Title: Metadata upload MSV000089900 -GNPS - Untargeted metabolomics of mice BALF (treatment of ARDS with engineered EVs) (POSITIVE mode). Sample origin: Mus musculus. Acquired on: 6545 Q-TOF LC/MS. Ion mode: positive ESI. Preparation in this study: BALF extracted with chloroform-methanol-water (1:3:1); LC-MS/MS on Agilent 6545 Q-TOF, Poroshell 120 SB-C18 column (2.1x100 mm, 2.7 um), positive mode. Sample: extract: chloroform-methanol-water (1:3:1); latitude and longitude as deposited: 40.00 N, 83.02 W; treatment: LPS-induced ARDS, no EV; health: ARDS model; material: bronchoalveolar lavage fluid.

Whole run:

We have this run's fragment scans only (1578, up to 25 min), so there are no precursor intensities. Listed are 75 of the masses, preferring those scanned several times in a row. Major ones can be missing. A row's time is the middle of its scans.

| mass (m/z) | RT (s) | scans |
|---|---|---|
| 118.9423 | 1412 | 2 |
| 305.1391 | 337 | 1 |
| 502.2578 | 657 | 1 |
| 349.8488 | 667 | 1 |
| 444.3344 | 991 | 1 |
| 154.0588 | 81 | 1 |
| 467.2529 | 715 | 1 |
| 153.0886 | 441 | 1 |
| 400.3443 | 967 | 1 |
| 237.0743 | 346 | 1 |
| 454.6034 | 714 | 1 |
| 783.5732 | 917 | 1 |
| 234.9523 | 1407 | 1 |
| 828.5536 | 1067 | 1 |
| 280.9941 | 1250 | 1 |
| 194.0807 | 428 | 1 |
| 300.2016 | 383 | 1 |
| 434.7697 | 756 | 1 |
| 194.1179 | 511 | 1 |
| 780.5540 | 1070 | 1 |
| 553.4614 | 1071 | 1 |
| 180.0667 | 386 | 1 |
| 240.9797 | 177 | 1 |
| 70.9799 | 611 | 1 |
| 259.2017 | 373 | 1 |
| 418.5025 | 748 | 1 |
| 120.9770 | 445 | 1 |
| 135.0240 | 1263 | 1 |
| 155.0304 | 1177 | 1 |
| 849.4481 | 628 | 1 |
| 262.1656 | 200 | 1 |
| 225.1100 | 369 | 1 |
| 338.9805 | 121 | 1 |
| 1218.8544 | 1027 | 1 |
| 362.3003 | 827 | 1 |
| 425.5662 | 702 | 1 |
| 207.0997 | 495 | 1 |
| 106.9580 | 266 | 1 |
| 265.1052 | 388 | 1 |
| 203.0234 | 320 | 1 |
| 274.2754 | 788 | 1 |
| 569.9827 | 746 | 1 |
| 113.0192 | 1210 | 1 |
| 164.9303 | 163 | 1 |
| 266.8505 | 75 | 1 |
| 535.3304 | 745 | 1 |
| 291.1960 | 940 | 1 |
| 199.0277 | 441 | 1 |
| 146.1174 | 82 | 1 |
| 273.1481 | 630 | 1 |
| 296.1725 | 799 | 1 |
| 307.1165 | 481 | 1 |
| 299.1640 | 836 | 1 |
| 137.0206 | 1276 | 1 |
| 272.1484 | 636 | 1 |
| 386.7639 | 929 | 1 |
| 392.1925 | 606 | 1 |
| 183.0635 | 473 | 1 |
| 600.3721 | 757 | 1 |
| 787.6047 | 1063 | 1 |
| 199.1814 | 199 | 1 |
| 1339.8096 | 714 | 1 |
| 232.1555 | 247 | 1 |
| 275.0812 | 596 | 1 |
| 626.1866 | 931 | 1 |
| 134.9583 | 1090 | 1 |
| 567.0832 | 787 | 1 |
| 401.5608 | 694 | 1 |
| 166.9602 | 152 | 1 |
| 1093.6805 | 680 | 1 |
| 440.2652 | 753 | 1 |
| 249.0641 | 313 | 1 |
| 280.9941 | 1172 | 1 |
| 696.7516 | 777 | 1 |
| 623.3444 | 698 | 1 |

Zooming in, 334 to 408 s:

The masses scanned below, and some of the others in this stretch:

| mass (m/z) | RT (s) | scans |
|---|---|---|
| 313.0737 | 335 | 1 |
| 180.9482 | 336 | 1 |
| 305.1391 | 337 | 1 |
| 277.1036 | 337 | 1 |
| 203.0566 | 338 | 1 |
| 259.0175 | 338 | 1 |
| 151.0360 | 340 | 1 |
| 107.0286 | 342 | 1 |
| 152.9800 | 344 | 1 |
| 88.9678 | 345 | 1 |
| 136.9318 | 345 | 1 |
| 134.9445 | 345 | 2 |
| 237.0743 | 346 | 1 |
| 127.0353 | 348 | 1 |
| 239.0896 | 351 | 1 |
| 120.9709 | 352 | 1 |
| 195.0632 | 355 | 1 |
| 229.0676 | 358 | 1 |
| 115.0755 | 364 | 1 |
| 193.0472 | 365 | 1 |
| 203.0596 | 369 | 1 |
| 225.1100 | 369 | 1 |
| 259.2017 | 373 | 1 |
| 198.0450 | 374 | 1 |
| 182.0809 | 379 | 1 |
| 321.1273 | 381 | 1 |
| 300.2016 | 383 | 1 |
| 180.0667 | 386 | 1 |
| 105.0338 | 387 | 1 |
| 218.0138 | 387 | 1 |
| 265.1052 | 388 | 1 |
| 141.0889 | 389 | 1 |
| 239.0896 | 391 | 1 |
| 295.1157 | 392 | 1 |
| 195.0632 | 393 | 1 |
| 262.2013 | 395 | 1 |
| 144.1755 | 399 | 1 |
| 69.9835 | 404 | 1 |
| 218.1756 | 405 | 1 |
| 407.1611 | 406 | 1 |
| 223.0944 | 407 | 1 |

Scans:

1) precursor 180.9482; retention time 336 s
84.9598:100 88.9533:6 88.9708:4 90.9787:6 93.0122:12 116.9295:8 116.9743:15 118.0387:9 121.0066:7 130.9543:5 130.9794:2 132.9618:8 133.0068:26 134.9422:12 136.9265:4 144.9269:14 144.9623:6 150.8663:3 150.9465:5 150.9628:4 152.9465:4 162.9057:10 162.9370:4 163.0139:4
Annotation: Likely inorganic or metal-containing ion.

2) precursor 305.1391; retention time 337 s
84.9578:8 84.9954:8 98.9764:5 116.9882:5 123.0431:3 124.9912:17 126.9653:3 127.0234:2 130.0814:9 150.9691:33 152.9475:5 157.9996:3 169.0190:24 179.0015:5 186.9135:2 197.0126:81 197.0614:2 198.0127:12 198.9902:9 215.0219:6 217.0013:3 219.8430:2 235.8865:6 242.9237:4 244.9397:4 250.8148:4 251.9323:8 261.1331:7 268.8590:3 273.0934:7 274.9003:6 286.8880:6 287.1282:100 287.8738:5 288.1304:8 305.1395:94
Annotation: Best ion formula, uncertain: C17H21O5+.

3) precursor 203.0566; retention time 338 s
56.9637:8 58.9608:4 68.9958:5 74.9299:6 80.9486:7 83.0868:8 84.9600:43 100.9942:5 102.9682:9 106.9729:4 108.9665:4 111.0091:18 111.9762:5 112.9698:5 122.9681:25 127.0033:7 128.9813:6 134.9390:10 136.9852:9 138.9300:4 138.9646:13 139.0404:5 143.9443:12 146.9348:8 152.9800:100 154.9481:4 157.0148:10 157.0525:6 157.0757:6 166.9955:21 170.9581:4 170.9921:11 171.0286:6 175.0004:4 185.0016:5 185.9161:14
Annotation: Composition C8H11O6+; not identified further. This scan alone may not settle the call. Some main peaks are unassigned, so the spectrum may be mixed.

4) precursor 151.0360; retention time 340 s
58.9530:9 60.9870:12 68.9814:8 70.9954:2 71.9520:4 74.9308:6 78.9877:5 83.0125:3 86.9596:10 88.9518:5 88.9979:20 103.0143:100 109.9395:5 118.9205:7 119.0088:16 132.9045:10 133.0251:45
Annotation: Precursor loses H2O to 133.0251, CH4O to 119.0088. Formula: undetermined. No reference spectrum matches.

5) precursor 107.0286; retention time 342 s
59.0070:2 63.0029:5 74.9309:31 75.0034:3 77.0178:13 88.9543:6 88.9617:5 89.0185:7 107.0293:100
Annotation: Precursor loses H2O to 89.0185, CH2O to 77.0178. Formula: undetermined. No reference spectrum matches.

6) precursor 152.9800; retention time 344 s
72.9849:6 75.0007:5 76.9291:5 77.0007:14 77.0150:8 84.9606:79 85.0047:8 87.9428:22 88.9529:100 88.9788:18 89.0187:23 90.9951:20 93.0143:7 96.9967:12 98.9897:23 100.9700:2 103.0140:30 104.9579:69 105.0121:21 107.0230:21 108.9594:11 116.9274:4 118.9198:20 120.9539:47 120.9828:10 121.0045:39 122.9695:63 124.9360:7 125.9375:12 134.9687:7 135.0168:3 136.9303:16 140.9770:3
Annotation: Likely inorganic or metal-containing ion.

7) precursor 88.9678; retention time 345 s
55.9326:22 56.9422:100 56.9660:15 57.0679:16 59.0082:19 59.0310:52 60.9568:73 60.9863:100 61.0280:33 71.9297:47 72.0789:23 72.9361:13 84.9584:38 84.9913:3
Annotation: Likely inorganic or metal-containing ion.

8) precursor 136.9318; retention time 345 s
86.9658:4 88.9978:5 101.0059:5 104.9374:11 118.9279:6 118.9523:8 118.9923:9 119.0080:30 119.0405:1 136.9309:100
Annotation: Likely inorganic or metal-containing ion. This scan alone may not settle the call.

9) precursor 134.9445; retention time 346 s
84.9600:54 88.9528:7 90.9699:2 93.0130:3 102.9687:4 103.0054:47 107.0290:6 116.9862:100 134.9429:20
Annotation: Likely inorganic or metal-containing ion.

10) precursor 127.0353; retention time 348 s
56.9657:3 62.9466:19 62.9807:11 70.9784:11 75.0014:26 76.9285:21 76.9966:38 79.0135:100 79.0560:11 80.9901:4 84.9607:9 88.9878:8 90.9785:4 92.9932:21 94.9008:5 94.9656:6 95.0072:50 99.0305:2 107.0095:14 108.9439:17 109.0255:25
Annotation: Probably not a sample metabolite as such: magnesium adduct ion, MgC3H7N2O2+.

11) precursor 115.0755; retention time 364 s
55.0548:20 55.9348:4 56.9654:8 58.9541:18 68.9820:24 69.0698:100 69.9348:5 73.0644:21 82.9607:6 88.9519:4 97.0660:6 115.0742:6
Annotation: Likely formula C6H10O2 ([M+H]+, ion C6H11O2+). Likely class: Lactones.
Peaks:
115.0742 = C6H11O2+ (precursor)
97.0660 = C6H9O+
73.0644 = C4H9O+
69.0698 = C5H9+
55.0548 = C4H7+
Structure candidates for C6H10O2 [M+H]+, most likely first:
Caprolactone, O=C1CCCCCO1 0.14
5-Hexanolide, CC1CCCC(=O)O1 0.10
Gamma-Caprolactone, CCC1CCC(=O)O1 0.09
CC1(C)COC(=O)C1 0.03
none of these 0.64

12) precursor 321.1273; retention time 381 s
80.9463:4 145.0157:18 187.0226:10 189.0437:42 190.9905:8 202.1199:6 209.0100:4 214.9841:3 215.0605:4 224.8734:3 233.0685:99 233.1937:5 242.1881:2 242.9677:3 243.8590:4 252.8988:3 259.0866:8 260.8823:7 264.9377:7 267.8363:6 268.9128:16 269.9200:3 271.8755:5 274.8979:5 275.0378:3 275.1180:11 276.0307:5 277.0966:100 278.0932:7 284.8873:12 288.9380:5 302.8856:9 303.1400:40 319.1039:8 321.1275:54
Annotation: Tentative formulas, best first: C19H17N2O3+ 0.18. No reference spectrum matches.

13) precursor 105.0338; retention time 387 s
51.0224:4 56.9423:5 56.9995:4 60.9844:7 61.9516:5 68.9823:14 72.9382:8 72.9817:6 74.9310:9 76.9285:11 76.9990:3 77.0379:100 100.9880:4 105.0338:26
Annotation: Composition C7H5O+; not identified further.
Peaks:
105.0338 = C7H5O+ (precursor)
77.0379 = C6H5+
Structure candidates for C7H4O [M+H]+, most likely first:
hept-2-en-4,6-diynal, C#CC#CC=CC=O 0.10
none of these 0.90

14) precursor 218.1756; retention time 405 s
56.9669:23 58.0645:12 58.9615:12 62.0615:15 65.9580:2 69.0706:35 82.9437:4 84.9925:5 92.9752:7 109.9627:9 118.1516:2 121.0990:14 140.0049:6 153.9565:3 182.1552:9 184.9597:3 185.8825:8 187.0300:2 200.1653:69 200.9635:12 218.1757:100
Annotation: Likely formula C11H23NO3 ([M+H]+, ion C11H24NO3+).
Peaks:
218.1757 = C11H24NO3+ (precursor)
200.1653 = C11H22NO2+
182.1552 = C11H20NO+
69.0706 = C5H9+
62.0615 = C2H8NO+
58.0645 = C3H8N+
Structure candidates for C11H23NO3 [M+H]+, most likely first:
CCCCCCC(O)CC(=O)NCCO (in silico) 0.09
11-amino-10-hydroxyundecanoic acid, NCC(O)CCCCCCCCC(=O)O 0.05
6-(5-hydroxypentylamino)hexanoic acid, O=C(O)CCCCCNCCCCCO 0.05
none of these 0.81

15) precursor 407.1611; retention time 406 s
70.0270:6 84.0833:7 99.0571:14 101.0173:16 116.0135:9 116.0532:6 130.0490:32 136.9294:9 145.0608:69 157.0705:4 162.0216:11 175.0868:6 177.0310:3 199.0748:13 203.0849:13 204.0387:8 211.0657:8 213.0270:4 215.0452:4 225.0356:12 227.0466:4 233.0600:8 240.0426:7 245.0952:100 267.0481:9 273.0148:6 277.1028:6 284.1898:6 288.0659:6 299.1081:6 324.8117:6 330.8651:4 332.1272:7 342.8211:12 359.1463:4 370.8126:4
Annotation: Formula: undetermined. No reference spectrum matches.

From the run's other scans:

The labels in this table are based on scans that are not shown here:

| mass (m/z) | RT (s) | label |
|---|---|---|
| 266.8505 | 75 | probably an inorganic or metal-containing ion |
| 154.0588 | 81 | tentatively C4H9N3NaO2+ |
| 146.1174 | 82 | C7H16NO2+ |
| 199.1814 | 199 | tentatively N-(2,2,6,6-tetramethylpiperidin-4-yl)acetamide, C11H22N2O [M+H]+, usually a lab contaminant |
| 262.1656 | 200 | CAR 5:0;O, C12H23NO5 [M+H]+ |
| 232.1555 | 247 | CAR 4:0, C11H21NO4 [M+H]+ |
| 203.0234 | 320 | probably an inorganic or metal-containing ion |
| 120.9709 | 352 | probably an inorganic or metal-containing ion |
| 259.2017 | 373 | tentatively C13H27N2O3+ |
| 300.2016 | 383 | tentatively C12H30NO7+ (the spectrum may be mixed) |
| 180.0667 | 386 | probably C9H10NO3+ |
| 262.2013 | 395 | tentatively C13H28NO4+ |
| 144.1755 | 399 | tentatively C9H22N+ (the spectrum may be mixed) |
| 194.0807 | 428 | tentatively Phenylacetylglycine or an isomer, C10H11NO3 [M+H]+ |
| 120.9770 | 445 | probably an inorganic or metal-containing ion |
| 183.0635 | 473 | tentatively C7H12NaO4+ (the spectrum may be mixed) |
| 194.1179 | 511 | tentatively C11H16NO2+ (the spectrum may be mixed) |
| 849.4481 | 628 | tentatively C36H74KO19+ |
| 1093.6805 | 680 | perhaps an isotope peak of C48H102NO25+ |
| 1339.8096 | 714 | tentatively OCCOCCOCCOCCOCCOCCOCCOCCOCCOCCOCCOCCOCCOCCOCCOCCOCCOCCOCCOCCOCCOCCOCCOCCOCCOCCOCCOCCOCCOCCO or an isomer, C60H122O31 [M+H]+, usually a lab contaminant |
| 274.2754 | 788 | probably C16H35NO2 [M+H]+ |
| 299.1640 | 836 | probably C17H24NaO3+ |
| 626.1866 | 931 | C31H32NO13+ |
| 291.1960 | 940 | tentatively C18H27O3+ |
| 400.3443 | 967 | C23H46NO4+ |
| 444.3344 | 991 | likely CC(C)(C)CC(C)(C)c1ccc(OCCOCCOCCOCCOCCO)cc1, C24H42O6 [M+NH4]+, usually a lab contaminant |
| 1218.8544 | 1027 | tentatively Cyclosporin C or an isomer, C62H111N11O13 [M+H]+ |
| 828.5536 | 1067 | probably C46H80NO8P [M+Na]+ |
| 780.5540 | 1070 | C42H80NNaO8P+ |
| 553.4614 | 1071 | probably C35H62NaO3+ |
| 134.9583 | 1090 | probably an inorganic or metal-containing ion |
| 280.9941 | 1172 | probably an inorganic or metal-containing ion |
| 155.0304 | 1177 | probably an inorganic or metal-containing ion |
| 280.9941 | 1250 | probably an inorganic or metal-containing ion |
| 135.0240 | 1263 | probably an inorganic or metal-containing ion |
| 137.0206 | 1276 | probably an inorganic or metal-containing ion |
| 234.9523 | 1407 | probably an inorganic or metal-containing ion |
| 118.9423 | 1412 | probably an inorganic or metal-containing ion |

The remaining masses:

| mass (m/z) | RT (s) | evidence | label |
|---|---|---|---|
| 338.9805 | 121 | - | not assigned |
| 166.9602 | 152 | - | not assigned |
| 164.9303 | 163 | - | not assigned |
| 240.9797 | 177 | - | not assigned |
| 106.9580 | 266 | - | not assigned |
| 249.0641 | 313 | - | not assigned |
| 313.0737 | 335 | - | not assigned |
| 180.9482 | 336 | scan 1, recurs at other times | probably an inorganic or metal-containing ion (perhaps background, or a peak's tail) |
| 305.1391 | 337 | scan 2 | tentatively C17H21O5+ |
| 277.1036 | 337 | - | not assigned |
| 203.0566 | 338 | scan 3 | probably C8H11O6+ (the spectrum may be mixed) |
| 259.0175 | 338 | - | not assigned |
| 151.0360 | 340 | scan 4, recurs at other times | not assigned (perhaps background, or a peak's tail) |
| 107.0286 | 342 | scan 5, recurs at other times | not assigned (perhaps background, or a peak's tail) |
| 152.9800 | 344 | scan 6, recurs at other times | probably an inorganic or metal-containing ion (perhaps background, or a peak's tail) |
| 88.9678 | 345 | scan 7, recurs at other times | probably an inorganic or metal-containing ion (perhaps background, or a peak's tail) |
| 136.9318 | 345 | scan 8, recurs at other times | probably an inorganic or metal-containing ion (perhaps background, or a peak's tail) |
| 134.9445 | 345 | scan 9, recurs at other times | probably an inorganic or metal-containing ion (perhaps background, or a peak's tail) |
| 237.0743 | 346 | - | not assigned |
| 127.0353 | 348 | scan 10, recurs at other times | probably a magnesium adduct ion (perhaps background, or a peak's tail) |
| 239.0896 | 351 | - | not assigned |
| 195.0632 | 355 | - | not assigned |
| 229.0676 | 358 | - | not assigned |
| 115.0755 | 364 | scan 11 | probably C6H10O2 [M+H]+ |
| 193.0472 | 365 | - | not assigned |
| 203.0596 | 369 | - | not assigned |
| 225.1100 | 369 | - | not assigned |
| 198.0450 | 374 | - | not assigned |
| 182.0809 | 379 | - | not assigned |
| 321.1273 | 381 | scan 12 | not assigned |
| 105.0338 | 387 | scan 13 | C7H5O+ |
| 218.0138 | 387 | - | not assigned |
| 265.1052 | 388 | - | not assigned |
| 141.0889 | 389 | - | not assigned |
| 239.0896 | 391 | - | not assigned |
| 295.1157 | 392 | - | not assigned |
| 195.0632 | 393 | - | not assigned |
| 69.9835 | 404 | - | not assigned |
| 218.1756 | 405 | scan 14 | probably C11H23NO3 [M+H]+ |
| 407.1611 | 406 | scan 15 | not assigned |
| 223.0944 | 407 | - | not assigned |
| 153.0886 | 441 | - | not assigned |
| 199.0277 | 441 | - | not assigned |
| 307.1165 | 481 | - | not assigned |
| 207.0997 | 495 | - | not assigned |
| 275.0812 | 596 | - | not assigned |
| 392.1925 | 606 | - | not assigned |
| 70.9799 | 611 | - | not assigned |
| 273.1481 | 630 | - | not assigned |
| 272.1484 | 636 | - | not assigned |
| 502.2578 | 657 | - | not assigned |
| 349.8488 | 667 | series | probably a PEG-type polymer or detergent, in a series with steps of C2H4O |
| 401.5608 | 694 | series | probably a PEG-type polymer or detergent, in a series with steps of C2H4O |
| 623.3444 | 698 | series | probably a PEG-type polymer or detergent, in a series with steps of C2H4O |
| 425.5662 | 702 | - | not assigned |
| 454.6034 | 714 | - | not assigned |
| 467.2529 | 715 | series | probably a PEG-type polymer or detergent, in a series with steps of C2H4O |
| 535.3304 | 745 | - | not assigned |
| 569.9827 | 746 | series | probably a PEG-type polymer or detergent, in a series with steps of C2H4O |
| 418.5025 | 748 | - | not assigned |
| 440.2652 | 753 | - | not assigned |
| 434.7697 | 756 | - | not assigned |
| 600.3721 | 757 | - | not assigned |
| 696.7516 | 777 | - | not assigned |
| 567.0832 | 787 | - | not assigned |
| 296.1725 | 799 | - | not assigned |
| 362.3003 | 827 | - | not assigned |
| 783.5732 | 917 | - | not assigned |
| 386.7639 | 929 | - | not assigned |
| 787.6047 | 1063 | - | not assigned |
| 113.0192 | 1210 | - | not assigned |